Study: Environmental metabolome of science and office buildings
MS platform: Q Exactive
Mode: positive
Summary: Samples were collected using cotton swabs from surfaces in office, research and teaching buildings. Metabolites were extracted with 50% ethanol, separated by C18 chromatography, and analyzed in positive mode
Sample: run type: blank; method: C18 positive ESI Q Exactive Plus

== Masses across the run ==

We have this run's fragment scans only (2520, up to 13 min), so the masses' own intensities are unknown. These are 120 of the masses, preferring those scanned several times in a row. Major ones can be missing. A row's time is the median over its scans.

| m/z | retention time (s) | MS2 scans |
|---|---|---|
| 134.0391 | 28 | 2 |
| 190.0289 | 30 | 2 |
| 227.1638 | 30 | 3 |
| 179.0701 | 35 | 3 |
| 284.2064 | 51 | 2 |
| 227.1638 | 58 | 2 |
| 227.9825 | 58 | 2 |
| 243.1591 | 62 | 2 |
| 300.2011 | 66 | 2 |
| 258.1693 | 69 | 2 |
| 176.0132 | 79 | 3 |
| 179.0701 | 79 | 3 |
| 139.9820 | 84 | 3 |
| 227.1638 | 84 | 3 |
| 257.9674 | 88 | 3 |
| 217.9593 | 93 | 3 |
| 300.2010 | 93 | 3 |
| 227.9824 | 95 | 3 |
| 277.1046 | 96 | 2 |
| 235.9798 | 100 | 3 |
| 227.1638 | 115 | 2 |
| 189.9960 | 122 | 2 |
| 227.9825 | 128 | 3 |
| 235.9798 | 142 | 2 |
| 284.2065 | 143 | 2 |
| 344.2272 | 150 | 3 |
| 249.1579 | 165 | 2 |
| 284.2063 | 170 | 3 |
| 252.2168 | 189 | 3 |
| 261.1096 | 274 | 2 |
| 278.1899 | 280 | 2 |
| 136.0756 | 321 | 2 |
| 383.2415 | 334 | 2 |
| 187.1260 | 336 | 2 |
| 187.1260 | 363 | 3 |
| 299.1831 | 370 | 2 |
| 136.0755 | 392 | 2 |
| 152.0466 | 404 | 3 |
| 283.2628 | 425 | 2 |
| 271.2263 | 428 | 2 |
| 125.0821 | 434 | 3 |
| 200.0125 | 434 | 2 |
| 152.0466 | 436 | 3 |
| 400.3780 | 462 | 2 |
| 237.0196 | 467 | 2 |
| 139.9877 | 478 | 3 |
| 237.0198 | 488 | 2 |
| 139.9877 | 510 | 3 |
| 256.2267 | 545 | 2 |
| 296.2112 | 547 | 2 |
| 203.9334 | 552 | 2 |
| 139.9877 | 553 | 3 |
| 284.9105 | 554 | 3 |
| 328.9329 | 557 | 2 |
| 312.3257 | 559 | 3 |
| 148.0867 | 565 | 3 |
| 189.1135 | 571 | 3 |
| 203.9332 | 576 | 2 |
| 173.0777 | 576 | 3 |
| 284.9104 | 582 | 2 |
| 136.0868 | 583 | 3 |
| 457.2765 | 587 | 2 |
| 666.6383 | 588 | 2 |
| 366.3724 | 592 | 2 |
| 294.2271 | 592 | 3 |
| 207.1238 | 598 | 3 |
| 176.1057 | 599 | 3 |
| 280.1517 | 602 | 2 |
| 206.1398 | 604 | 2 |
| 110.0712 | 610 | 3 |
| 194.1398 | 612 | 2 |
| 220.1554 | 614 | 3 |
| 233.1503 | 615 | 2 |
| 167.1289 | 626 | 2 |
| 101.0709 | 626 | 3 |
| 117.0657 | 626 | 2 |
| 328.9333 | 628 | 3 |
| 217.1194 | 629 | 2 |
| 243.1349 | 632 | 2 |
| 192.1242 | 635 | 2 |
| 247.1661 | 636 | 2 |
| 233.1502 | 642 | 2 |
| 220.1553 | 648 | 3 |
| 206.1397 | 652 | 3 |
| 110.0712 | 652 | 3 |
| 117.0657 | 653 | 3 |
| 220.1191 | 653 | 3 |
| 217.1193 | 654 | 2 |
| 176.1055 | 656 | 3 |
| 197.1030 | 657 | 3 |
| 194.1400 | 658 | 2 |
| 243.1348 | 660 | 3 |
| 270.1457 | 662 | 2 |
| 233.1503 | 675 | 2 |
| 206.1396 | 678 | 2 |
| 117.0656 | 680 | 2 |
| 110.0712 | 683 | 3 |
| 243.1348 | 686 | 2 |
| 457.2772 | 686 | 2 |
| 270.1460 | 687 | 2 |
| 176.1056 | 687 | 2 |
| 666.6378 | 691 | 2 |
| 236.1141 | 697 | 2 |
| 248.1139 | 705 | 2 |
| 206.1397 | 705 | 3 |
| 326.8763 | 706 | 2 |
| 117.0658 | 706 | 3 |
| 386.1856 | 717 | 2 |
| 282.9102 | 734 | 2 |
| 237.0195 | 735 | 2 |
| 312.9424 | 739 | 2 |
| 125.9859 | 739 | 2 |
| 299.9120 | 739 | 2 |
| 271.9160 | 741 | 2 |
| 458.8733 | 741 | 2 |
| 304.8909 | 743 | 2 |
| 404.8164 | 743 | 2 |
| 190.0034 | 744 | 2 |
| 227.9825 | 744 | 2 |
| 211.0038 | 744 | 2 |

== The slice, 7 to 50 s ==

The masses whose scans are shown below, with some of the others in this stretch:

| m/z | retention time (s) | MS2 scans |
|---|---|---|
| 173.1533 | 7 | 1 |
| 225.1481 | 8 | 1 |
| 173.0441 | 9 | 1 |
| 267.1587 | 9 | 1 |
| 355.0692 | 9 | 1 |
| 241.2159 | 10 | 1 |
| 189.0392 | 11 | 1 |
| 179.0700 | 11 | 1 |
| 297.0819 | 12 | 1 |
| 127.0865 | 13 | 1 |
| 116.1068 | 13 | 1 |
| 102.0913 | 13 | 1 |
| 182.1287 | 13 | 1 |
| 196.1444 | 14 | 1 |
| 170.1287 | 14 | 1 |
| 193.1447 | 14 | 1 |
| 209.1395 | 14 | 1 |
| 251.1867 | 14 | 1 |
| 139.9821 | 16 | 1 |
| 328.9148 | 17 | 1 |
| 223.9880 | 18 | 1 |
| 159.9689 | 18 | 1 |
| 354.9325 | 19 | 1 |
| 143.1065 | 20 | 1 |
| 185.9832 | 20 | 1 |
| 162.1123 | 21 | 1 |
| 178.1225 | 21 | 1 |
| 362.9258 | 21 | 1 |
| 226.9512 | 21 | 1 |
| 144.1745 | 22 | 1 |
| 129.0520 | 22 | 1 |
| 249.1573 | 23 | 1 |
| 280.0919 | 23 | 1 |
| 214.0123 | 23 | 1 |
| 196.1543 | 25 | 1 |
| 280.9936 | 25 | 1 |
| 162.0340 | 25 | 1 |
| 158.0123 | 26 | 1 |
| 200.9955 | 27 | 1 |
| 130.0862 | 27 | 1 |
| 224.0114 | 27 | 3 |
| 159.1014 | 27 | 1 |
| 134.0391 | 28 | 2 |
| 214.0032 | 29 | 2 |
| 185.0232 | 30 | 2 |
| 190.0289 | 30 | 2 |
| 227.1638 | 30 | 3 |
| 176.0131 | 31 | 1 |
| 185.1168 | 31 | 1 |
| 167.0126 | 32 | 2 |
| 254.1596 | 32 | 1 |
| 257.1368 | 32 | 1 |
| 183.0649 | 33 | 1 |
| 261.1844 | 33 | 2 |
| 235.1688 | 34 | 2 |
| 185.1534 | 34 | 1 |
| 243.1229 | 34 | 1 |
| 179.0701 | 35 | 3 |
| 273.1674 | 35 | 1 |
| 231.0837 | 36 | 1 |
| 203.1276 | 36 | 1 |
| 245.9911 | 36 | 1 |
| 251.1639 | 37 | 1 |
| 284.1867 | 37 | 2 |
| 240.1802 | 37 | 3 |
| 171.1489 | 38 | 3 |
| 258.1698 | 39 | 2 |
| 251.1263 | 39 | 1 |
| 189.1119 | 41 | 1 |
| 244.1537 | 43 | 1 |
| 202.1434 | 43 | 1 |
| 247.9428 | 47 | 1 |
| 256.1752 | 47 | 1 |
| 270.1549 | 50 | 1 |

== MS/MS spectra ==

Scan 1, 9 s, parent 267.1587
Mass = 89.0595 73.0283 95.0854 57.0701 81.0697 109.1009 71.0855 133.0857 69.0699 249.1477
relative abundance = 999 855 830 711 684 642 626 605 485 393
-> Composition C15H23O4+; not identified further.
Fragment ions: 57.0701 C4H9+ | 69.0699 C5H9+ | 71.0855 C5H11+ | 73.0283 C3H5O2+ | 81.0697 C6H9+ | 95.0854 C7H11+ | 109.1009 C8H13+ | 249.1477 C15H21O3+ loss of H2O

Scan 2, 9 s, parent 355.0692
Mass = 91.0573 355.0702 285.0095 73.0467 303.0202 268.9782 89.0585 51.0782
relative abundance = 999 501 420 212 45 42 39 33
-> Likely siloxane background ion.

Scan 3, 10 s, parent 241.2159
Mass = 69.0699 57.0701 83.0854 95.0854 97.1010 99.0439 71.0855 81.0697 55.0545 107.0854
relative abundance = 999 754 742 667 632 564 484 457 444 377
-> Composition C15H29O2+; not identified further.
Fragment ions: 55.0545 C4H7+ | 57.0701 C4H9+ | 69.0699 C5H9+ | 71.0855 C5H11+ | 81.0697 C6H9+ | 83.0854 C6H11+ | 95.0854 C7H11+ | 97.1010 C7H13+ | 99.0439 C5H7O2+ | 107.0854 C8H11+

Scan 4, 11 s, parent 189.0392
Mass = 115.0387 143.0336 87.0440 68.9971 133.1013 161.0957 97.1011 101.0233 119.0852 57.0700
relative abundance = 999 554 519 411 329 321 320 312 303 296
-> Composition C7H9O6+; not identified further.
Fragment ions: 57.0700 C4H9+ | 68.9971 C3HO2+ | 87.0440 C4H7O2+ | 101.0233 C4H5O3+ loss of C3H4O3 | 115.0387 C5H7O3+ loss of C2H2O3 | 143.0336 C6H7O4+ loss of CH2O2

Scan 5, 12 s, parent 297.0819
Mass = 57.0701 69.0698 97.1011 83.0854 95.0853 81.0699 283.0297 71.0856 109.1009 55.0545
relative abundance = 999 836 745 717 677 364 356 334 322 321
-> Likely metal adduct ion. A better scan would help confirm this.

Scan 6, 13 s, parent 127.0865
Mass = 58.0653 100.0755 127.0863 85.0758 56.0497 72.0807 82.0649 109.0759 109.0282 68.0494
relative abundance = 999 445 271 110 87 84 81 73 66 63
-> C6H11N2O+; most likely C6H10N2O as [M+H]+. No structure assigned.
Fragment ions: 56.0497 C3H6N+ loss of C3H5NO | 58.0653 C3H8N+ loss of C3H3NO | 68.0494 C4H6N+ loss of C2H5NO | 72.0807 C4H10N+ loss of C2HNO | 82.0649 C5H8N+ loss of CH3NO | 85.0758 C4H9N2+ loss of C2H2O | 100.0755 C5H10NO+ loss of HCN | 109.0759 C6H9N2+ loss of H2O | 127.0863 precursor

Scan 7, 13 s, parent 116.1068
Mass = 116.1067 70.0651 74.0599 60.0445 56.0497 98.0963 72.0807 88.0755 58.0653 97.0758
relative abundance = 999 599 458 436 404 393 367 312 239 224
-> Composition C6H14NO+; not identified further.
Fragment ions: 56.0497 C3H6N+ loss of C3H8O | 58.0653 C3H8N+ loss of C3H6O | 60.0445 C2H6NO+ loss of C4H8 | 70.0651 C4H8N+ loss of C2H6O | 72.0807 C4H10N+ loss of C2H4O | 74.0599 C3H8NO+ loss of C3H6 | 88.0755 C4H10NO+ loss of C2H4 | 98.0963 C6H12N+ loss of H2O | 116.1067 precursor

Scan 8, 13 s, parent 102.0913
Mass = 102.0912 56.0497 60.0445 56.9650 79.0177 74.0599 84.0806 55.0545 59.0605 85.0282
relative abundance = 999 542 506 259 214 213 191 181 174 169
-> Composition C5H12NO+; not identified further.
Fragment ions: 55.0545 C4H7+ loss of CH5NO | 56.0497 C3H6N+ loss of C2H6O | 60.0445 C2H6NO+ loss of C3H6 | 74.0599 C3H8NO+ loss of C2H4 | 84.0806 C5H10N+ loss of H2O | 102.0912 precursor

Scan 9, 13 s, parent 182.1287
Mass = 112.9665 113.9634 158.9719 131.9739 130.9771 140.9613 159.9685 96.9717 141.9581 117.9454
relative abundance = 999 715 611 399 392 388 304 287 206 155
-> Tentative composition C9H16N3O+. This spectrum alone may not be enough to confirm it. Some main peaks are unassigned, so the spectrum may be mixed.

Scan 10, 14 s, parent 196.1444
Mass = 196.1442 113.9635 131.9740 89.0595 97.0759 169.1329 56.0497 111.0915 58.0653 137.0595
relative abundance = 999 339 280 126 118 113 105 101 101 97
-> Tentative composition C10H18N3O+. This ion alone may not settle the call.
Fragment ions: 56.0497 C3H6N+ | 58.0653 C3H8N+ | 97.0759 C5H9N2+ loss of C5H9NO | 111.0915 C6H11N2+ loss of C4H7NO | 169.1329 C9H17N2O+ loss of HCN | 196.1442 precursor

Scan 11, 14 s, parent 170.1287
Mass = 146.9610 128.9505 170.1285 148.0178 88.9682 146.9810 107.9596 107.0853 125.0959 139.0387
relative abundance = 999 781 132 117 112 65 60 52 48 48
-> Composition C8H16N3O+; not identified further. This ion alone may not settle the call. Some main peaks are unassigned, so the spectrum may be mixed.

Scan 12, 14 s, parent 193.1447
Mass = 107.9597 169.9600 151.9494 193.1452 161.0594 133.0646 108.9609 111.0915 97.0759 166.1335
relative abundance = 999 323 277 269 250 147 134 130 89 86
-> Tentative composition C10H17N4+. This spectrum alone may not be enough to confirm it. Some main peaks are unassigned, so the spectrum may be mixed.

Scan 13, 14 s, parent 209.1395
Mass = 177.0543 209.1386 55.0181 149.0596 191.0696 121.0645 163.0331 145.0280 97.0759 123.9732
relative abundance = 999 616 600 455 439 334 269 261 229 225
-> Small ions: 97.0759 C5H9N2+.

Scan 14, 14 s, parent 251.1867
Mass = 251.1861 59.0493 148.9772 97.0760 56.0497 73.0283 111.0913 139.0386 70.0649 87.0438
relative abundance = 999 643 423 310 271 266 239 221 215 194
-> Small ions: 111.0913 C6H11N2+, 97.0760 C5H9N2+, 70.0649 C4H8N+, 59.0493 C3H7O+, 56.0497 C3H6N+. Often a marker: 70.0649 (proline immonium); isomers are possible.

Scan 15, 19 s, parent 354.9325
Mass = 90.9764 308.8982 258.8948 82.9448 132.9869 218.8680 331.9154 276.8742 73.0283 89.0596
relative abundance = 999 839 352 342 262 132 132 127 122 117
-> Likely inorganic or metal-containing ion.

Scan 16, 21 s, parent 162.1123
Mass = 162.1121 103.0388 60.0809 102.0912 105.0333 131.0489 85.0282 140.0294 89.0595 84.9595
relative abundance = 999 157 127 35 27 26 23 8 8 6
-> Composition C7H16NO3+; not identified further.
Fragment ions: 60.0809 C3H10N+ | 85.0282 C4H5O2+ | 89.0595 C4H9O2+ loss of C3H7NO | 102.0912 C5H12NO+ loss of C2H4O2 | 103.0388 C4H7O3+ loss of C3H9N | 162.1121 precursor

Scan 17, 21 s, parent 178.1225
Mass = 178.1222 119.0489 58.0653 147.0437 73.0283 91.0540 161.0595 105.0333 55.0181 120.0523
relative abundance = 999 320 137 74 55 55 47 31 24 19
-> Composition C11H16NO+; not identified further.
Structure candidates for C11H16NO [M]+, most likely first: (2-formylphenyl)methyl-trimethylazanium, C[N+](C)(C)Cc1ccccc1C=O 0.16 | trimethyl(phenacyl)azanium, C[N+](C)(C)CC(=O)c1ccccc1 0.09 | (3-formylphenyl)methyl-trimethylazanium, C[N+](C)(C)Cc1cccc(C=O)c1 0.06 | not listed 0.69
Fragment ions: 55.0181 C3H3O+ | 58.0653 C3H8N+ | 91.0540 C7H7+ loss of C4H9NO | 105.0333 C7H5O+ loss of C4H11N | 119.0489 C8H7O+ loss of C3H9N | 178.1222 precursor

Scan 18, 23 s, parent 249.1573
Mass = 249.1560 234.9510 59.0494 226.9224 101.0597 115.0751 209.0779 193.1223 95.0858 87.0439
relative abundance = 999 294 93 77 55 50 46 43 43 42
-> Tentative composition C12H22N2NaO2+. This ion alone may not settle the call.

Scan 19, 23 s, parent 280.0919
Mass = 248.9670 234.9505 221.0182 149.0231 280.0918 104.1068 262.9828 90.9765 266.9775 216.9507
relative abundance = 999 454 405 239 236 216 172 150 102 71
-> Tentative composition C8H20NNaO6P+. Some main peaks are unassigned, so the spectrum may be mixed.

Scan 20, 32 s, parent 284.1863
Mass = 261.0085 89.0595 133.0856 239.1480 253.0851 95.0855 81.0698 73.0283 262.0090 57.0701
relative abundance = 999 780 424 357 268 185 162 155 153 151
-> Small ions: 133.0856 C6H13O3+, 95.0855 C7H11+, 89.0595 C4H9O2+, 81.0698 C6H9+, 73.0283 C3H5O2+, 57.0701 C4H9+. Often a marker: 133.0856 (polyethylene glycol unit), 89.0595 (polyethylene glycol unit); isomers are possible.

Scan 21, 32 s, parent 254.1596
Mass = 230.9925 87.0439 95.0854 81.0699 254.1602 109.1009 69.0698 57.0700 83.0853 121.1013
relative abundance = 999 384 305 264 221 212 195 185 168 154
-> C10H24NO6+; most likely C10H20O6 as [M+NH4]+. No structure assigned. A better scan would help confirm this.
Fragment ions: 57.0700 C4H9+ | 69.0698 C5H9+ | 81.0699 C6H9+ | 83.0853 C6H11+ | 87.0439 C4H7O2+ | 95.0854 C7H11+ | 109.1009 C8H13+ | 121.1013 C9H13+ | 254.1602 precursor

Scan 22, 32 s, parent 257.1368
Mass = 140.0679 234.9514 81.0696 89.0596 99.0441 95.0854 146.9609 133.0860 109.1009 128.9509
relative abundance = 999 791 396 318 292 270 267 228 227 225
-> Small ions: 133.0860 C6H13O3+, 109.1009 C8H13+, 99.0441 C5H7O2+, 95.0854 C7H11+, 89.0596 C4H9O2+, 81.0696 C6H9+. Often a marker: 133.0860 (polyethylene glycol unit), 89.0596 (polyethylene glycol unit); isomers are possible.

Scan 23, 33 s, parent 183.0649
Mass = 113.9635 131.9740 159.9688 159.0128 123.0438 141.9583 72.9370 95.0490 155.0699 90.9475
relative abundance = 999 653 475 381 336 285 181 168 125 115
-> C9H11O4+; most likely C9H10O4 as [M+H]+. No structure assigned. Some main peaks are unassigned, so the spectrum may be mixed.

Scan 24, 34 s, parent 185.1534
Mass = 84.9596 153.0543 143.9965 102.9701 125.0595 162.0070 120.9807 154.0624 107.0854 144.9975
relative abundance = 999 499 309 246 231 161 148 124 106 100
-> Tentative composition C11H21O2+. This spectrum alone may not be enough to confirm it. Some main peaks are unassigned, so the spectrum may be mixed.

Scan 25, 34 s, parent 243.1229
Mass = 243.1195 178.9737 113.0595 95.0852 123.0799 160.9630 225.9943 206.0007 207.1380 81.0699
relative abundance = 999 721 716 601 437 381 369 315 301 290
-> Precursor loses C6H10O5 to 81.0699. Small ions: 123.0799 C8H11O+, 113.0595 C6H9O2+, 95.0852 C7H11+, 81.0699 C6H9+.

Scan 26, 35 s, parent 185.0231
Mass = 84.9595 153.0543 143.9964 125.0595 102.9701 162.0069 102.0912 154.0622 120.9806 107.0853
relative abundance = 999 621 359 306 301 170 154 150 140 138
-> Unknown.

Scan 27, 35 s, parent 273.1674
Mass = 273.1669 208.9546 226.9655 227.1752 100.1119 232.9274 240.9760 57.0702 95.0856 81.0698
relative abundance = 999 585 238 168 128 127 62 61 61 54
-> Small ions: 100.1119 C6H14N+, 95.0856 C7H11+, 81.0698 C6H9+, 57.0702 C4H9+.

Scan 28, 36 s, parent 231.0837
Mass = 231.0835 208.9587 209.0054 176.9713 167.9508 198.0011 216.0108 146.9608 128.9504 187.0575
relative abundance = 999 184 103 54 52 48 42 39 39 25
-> Tentative composition C8H16NaO6+. This ion alone may not settle the call.

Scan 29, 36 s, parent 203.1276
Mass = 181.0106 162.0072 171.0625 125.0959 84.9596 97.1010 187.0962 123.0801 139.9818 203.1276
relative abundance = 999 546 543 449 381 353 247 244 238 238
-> C10H19O4+; most likely C10H18O4 as [M+H]+. No structure assigned.

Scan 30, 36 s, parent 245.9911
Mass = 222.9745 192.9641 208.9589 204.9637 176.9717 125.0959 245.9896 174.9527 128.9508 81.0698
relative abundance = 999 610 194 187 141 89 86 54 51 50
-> Likely inorganic or metal-containing ion.

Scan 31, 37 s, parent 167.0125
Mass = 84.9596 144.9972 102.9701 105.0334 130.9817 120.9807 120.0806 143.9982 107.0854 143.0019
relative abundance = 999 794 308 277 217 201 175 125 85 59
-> Likely inorganic or metal-containing ion.

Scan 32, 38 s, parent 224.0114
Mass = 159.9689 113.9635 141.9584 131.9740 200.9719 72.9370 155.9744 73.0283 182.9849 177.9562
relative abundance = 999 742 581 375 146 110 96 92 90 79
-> Reads as iron adduct ion (FeC7H10N3O2+).

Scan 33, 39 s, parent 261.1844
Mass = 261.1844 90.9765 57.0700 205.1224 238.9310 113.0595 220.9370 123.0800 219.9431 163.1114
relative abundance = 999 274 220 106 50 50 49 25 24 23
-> Tentative composition C17H25O2+.
Fragment ions: 57.0700 C4H9+ | 113.0595 C6H9O2+ | 123.0800 C8H11O+ | 163.1114 C11H15O+ loss of C6H10O | 205.1224 C13H17O2+ loss of C4H8 | 261.1844 precursor

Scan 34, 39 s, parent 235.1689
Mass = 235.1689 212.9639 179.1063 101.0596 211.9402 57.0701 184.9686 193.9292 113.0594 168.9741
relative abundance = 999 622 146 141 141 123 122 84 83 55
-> Composition C15H23O2+; not identified further. A better scan would help confirm this.

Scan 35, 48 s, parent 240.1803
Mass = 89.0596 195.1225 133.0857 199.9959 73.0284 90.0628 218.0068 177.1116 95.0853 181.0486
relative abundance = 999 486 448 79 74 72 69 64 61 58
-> [M+NH4]+ of C10H22O5, probably 3,6,9,12-Tetraoxatetradecan-1-ol, CCOCCOCCOCCOCCO. Likely class: Organooxygen compounds.
Structure candidates for C10H22O5 [M+NH4]+, most likely first: 3,6,9,12-Tetraoxatetradecan-1-ol, CCOCCOCCOCCOCCO 0.73 | not listed 0.27
Fragment ions: 73.0284 C3H5O2+ | 89.0596 C4H9O2+ | 95.0853 C7H11+ | 177.1116 C8H17O4+ | 195.1225 C8H19O5+ loss of C2H7N

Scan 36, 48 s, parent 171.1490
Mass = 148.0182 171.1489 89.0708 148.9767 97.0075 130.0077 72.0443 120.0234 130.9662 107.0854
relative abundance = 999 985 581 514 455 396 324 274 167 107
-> Composition C9H19N2O+; not identified further. A better scan would help confirm this. Some main peaks are unassigned, so the spectrum may be mixed.

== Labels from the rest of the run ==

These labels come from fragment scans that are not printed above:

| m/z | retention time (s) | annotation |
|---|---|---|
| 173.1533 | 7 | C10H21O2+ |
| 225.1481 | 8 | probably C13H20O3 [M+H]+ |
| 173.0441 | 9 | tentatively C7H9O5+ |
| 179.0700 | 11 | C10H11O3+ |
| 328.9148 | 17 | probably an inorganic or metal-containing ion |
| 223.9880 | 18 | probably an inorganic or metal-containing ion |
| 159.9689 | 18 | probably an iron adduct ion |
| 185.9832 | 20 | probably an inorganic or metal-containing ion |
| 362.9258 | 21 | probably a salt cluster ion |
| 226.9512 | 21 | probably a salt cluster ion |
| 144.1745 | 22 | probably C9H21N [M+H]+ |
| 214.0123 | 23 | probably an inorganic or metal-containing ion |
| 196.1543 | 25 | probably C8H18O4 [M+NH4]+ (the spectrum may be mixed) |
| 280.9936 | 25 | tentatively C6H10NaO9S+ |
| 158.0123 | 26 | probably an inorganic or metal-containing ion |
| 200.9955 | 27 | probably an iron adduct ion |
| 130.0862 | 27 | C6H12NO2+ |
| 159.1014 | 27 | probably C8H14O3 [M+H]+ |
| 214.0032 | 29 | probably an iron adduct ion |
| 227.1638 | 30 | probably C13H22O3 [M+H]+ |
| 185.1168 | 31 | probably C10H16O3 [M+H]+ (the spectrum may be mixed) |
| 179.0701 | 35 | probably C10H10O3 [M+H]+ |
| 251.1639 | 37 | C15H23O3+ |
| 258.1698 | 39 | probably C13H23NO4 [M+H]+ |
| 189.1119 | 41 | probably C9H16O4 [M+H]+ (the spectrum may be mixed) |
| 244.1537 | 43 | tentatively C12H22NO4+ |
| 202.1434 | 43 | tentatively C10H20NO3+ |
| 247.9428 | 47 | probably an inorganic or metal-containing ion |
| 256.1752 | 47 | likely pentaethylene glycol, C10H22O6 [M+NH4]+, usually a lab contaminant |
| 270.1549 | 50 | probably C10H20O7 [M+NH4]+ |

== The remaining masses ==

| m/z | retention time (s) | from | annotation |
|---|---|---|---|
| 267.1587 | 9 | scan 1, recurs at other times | C15H23O4+ (perhaps background, or a peak's tail) |
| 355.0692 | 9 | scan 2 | probably a siloxane background ion |
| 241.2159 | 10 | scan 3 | C15H29O2+ |
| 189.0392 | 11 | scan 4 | C7H9O6+ |
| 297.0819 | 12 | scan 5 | probably a metal adduct ion |
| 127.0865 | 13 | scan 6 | probably C6H10N2O [M+H]+ |
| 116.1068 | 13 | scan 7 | C6H14NO+ |
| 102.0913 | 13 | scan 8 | C5H12NO+ |
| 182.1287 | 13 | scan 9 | tentatively C9H16N3O+ (the spectrum may be mixed) |
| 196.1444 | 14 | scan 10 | tentatively C10H18N3O+ |
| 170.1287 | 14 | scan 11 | probably C8H16N3O+ (the spectrum may be mixed) |
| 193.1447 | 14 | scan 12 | tentatively C10H17N4+ (the spectrum may be mixed) |
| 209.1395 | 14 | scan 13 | no label |
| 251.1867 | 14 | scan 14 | no label |
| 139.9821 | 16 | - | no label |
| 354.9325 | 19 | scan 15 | probably an inorganic or metal-containing ion |
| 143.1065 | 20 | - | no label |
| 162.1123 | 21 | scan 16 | C7H16NO3+ |
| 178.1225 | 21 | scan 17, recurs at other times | C11H16NO+ (perhaps background, or a peak's tail) |
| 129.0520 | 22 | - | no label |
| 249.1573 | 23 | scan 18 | tentatively C12H22N2NaO2+ |
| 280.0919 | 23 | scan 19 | tentatively C8H20NNaO6P+ (the spectrum may be mixed) |
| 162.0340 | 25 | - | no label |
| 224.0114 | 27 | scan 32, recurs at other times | probably an iron adduct ion (perhaps background, or a peak's tail) |
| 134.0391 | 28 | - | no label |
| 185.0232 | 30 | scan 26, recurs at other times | no label (perhaps background, or a peak's tail) |
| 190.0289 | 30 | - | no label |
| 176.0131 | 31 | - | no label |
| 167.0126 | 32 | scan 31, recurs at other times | probably an inorganic or metal-containing ion (perhaps background, or a peak's tail) |
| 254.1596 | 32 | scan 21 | probably C10H20O6 [M+NH4]+ |
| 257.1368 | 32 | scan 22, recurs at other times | no label (perhaps background, or a peak's tail) |
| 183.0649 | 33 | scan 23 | probably C9H10O4 [M+H]+ (the spectrum may be mixed) |
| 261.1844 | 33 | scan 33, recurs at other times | tentatively C17H25O2+ (perhaps background, or a peak's tail) |
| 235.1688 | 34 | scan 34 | probably C15H23O2+ |
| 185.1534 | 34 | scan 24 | tentatively C11H21O2+ (the spectrum may be mixed) |
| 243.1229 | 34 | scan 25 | no label |
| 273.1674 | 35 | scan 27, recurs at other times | no label (perhaps background, or a peak's tail) |
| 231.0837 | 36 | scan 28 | tentatively C8H16NaO6+ |
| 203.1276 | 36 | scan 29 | probably C10H18O4 [M+H]+ |
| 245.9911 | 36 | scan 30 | probably an inorganic or metal-containing ion |
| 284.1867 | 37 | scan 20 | no label |
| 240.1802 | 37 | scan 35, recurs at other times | likely 3,6,9,12-Tetraoxatetradecan-1-ol, C10H22O5 [M+NH4]+, usually a lab contaminant (perhaps background, or a peak's tail) |
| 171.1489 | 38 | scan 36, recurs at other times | probably C9H19N2O+ (the spectrum may be mixed) (perhaps background, or a peak's tail) |
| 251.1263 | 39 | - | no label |